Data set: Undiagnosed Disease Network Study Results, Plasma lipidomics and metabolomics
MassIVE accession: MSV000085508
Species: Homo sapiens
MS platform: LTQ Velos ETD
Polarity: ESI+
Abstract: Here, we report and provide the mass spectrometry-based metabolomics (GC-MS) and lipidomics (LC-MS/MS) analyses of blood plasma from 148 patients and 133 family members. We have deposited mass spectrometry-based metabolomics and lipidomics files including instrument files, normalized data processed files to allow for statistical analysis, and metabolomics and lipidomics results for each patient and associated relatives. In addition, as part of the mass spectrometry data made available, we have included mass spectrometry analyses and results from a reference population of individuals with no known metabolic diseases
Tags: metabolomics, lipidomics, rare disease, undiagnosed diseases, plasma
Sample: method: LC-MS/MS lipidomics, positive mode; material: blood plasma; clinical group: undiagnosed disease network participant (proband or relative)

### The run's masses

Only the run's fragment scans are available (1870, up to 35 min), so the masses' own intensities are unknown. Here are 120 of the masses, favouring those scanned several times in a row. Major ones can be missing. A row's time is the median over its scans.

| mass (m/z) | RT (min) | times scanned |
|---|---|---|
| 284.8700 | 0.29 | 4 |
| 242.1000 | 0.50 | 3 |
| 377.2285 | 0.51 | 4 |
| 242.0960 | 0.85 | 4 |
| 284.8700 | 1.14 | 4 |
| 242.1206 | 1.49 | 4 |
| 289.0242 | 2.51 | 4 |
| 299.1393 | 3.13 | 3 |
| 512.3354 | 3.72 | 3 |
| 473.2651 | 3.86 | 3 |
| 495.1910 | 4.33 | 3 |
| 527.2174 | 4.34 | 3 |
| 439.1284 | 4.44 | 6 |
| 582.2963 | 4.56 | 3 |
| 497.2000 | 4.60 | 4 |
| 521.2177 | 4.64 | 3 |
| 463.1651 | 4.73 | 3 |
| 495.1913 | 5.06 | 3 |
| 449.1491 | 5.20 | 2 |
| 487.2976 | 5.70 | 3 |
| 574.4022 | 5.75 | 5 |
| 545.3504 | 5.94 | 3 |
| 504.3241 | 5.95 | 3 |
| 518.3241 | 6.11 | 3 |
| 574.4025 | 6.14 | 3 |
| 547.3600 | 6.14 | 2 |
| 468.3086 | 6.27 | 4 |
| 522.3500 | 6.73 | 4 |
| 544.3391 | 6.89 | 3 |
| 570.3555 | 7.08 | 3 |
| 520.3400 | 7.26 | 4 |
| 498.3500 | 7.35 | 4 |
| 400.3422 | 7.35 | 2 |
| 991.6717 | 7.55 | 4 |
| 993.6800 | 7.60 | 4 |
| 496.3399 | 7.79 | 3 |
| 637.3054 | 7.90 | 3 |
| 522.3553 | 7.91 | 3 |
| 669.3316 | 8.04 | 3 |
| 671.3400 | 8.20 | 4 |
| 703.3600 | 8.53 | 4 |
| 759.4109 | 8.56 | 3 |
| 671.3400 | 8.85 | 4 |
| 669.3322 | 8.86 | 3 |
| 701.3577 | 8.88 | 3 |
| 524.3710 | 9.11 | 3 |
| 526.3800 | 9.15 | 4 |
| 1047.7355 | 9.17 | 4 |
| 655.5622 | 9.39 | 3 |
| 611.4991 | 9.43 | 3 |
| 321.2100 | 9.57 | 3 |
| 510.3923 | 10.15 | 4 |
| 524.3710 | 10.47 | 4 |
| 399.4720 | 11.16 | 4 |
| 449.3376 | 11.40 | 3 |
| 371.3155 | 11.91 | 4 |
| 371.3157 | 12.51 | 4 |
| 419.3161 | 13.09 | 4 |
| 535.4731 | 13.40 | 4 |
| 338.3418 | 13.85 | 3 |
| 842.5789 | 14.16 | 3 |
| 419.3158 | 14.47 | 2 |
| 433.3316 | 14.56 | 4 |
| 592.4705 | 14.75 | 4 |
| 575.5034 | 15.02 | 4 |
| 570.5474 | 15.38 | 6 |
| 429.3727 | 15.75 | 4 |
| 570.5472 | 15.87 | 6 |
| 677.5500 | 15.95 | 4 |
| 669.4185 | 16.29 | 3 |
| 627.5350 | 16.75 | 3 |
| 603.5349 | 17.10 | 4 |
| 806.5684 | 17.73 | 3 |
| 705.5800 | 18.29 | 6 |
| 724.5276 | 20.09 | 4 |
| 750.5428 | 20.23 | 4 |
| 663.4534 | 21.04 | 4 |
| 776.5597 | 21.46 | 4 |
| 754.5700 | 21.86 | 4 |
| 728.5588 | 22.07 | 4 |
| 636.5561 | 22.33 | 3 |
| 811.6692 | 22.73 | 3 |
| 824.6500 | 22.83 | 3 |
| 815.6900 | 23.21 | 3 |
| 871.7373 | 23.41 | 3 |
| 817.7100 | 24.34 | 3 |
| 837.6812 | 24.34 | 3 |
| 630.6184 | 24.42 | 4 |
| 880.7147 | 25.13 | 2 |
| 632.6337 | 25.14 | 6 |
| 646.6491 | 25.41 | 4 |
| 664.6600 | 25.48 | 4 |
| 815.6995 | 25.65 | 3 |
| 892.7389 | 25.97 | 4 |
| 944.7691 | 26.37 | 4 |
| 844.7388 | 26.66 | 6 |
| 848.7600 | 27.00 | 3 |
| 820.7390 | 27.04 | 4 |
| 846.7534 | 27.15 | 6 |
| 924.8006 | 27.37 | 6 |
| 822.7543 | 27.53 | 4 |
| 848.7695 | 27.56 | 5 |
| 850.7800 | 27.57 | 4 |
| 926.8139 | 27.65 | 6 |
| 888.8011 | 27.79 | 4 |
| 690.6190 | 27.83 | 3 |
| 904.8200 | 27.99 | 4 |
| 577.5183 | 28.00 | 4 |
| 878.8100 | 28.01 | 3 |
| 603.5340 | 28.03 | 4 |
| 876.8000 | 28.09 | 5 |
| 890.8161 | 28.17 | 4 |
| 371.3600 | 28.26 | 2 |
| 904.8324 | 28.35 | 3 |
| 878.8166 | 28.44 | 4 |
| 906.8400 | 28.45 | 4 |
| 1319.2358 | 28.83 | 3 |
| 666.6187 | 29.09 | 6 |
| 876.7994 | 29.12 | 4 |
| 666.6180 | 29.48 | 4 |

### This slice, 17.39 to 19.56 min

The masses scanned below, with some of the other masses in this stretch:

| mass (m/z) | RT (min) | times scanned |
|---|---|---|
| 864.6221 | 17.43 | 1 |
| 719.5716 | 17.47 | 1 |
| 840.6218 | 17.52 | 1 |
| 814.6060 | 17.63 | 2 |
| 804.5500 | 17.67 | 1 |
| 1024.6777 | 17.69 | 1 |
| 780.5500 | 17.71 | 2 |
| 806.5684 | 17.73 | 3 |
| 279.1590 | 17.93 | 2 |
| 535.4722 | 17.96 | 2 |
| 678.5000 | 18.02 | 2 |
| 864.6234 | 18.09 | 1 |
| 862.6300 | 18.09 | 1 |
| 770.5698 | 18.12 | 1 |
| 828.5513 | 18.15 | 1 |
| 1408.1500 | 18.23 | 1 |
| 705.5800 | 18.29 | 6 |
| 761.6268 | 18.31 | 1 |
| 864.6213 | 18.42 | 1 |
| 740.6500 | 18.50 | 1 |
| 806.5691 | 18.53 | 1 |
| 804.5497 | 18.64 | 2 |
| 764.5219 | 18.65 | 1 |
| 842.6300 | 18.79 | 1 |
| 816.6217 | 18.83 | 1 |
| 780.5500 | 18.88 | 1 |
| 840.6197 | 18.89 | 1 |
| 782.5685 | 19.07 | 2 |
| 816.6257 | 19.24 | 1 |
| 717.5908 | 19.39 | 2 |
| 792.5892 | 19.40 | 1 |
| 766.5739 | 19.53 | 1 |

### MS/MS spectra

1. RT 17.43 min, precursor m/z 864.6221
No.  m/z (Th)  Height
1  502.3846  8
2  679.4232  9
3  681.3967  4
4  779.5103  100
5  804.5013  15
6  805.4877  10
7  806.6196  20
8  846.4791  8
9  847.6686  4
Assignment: Tentative composition C46H90NO11S+. This scan alone may not settle the call. Much of the strong signal is not assigned to this ion.

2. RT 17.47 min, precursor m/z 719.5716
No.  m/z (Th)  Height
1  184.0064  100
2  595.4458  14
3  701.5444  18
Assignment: Likely the lipid SM 34:1;O3 (C39H79N2O7P, [M+H]+). This scan alone may not settle the call.

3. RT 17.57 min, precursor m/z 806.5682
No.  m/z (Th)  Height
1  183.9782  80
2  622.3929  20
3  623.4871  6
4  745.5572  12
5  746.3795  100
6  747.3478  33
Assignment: Tentative composition C46H81NO8P+. Much of the strong signal is not assigned to this ion.

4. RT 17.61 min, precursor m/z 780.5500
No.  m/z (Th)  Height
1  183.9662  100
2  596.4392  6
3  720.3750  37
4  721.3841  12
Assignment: Tentative composition C44H79NO8P+. This scan alone may not settle the call. Much of the strong signal is not assigned to this ion.

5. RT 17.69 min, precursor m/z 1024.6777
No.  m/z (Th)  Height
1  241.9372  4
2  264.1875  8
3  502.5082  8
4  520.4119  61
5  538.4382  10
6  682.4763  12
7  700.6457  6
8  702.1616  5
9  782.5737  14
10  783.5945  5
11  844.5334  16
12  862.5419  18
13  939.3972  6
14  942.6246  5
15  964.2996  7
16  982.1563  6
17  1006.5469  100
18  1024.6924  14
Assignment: Tentative composition C52H98NO18+. This scan alone may not settle the call. Much of the strong signal is not assigned to this ion.

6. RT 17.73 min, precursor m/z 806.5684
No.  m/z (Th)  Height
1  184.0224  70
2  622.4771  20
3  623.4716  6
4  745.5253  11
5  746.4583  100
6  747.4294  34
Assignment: Tentative composition C46H81NO8P+. This scan alone may not settle the call. Much of the strong signal is not assigned to this ion.

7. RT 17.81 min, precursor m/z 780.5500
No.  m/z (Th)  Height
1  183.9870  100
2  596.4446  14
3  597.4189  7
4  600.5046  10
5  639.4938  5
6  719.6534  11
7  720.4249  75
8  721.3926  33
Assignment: Assigned product ions: 639.4938 C34H72O8P+, 596.4446 C34H63NO5P+. Tentative composition C44H79NO8P+.

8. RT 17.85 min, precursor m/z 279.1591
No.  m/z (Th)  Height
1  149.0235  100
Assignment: Likely formula C16H22O4 ([M+H]+, ion C16H23O4+). This scan alone may not settle the call.
Structure candidates for C16H22O4 [M+H]+, most likely first:
- Dibutyl phthalate, CCCCOC(=O)c1ccccc1C(=O)OCCCC: 0.25
- Diisobutyl phthalate, CC(C)COC(=O)c1ccccc1C(=O)OCC(C)C: 0.07
- Octyl hydrogen phthalate, CCCCCCCCOC(=O)c1ccccc1C(=O)O: 0.06
- not listed: 0.62

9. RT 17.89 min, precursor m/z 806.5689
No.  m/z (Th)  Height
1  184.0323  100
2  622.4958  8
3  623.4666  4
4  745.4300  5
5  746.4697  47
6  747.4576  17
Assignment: Tentative composition C46H81NO8P+.

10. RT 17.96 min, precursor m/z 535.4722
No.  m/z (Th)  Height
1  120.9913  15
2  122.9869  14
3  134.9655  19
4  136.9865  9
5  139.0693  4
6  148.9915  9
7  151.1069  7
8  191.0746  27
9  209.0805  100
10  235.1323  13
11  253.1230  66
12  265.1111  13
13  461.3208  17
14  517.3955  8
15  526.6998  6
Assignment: Tentative composition C34H63O4+.

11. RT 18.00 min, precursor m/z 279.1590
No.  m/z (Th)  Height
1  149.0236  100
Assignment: Likely formula C16H22O4 ([M+H]+, ion C16H23O4+). Likely class: Benzene and substituted derivatives.
Structure candidates for C16H22O4 [M+H]+, most likely first:
- Dibutyl phthalate, CCCCOC(=O)c1ccccc1C(=O)OCCCC: 0.27
- Diisobutyl phthalate, CC(C)COC(=O)c1ccccc1C(=O)OCC(C)C: 0.05
- Octyl hydrogen phthalate, CCCCCCCCOC(=O)c1ccccc1C(=O)O: 0.05
- not listed: 0.63

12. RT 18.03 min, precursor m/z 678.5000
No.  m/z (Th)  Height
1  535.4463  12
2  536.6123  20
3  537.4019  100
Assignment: Tentative composition C44H69ClNO2+. This scan alone may not settle the call. Much of the strong signal is not assigned to this ion.

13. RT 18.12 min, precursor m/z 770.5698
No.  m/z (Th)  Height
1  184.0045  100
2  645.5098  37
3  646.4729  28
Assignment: Tentative composition C43H81NO8P+. This scan alone may not settle the call.

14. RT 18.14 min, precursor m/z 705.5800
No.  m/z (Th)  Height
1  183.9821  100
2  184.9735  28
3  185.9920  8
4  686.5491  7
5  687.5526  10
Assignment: Tentative composition C40H82O7P+. This scan alone may not settle the call. Much of the strong signal is not assigned to this ion.

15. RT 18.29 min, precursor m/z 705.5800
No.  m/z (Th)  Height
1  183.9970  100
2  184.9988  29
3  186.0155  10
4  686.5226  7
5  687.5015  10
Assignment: Tentative composition C40H82O7P+. This scan alone may not settle the call. Much of the strong signal is not assigned to this ion.

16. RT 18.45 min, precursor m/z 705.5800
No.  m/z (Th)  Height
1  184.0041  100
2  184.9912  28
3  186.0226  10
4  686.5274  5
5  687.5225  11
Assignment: Tentative composition C40H82O7P+. This scan alone may not settle the call. Much of the strong signal is not assigned to this ion.

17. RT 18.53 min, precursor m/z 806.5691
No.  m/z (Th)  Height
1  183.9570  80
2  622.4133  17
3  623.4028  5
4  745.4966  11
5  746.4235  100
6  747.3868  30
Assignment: Tentative composition C46H81NO8P+. Much of the strong signal is not assigned to this ion.

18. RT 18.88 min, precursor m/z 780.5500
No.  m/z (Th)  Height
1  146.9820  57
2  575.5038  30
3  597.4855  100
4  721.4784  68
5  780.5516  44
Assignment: Peaks explained: 721.4784 C39H71NaO8P+, 575.5038 C37H67O4+, 146.9820 C2H5NaO4P+. Likely formula C42H80NO8P ([M+Na]+, ion C42H80NNaO8P+).

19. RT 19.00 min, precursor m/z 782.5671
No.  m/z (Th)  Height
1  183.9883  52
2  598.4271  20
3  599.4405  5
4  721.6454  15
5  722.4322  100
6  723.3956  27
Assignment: Tentative composition C44H81NO8P+. Much of the strong signal is not assigned to this ion.

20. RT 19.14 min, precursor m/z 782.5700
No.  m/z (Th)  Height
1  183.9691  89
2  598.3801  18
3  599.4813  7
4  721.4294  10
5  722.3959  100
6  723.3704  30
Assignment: Tentative composition C42H82NNaO8P+. This scan alone may not settle the call. Much of the strong signal is not assigned to this ion.

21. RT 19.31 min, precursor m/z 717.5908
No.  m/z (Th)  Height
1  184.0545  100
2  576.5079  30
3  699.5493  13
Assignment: Ion formula C40H82N2O6P+; adduct and structure open. This scan alone may not settle the call. Much of the strong signal is not assigned to this ion.

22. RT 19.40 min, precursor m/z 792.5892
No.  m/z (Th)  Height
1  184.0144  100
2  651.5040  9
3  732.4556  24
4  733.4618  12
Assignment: Tentative composition C46H83NO7P+.

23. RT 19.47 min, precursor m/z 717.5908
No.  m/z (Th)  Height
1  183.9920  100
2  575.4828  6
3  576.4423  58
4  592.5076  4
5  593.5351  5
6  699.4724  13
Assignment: Likely the lipid SM 35:1;O2 (C40H81N2O6P, [M+H]+).

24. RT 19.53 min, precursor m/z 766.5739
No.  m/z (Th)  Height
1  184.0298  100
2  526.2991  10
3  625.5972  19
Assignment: Tentative composition C44H81NO7P+.

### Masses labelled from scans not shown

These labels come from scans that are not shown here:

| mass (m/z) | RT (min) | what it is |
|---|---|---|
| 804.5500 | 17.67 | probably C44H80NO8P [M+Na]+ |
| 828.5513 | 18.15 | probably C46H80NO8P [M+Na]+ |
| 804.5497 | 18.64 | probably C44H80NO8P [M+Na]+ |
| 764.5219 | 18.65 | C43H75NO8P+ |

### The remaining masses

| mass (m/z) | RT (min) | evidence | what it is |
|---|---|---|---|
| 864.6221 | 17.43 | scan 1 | tentatively C46H90NO11S+ (the spectrum may be mixed) |
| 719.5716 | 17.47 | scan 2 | likely SM 34:1;O3, C39H79N2O7P [M+H]+ |
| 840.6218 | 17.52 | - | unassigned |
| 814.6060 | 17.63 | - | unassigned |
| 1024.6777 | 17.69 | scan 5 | tentatively C52H98NO18+ (the spectrum may be mixed) |
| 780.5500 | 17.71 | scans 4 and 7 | tentatively C44H79NO8P+ (the spectrum may be mixed) |
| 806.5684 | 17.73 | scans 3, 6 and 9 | tentatively C46H81NO8P+ (the spectrum may be mixed) |
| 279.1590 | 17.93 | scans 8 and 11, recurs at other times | probably C16H22O4 [M+H]+ (perhaps background, or a peak's tail) |
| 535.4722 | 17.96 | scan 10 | tentatively C34H63O4+ |
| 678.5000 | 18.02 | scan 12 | tentatively C44H69ClNO2+ (the spectrum may be mixed) |
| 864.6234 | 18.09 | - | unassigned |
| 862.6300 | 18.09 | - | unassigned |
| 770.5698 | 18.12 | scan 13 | tentatively C43H81NO8P+ |
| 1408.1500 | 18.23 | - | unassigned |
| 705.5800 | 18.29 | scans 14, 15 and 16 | tentatively C40H82O7P+ (the spectrum may be mixed) |
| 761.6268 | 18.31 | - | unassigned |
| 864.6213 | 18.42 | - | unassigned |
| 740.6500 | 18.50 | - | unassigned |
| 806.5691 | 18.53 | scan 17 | tentatively C46H81NO8P+ (the spectrum may be mixed) |
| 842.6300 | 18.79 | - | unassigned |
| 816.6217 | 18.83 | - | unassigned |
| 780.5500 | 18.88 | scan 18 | probably C42H80NO8P [M+Na]+ |
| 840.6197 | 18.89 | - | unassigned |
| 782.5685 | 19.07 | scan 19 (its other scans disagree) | tentatively C44H81NO8P+ (the spectrum may be mixed) |
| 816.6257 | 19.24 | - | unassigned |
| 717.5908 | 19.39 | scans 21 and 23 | likely SM 35:1;O2, C40H81N2O6P [M+H]+ |
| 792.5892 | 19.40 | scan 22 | tentatively C46H83NO7P+ |
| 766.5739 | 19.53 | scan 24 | tentatively C44H81NO7P+ |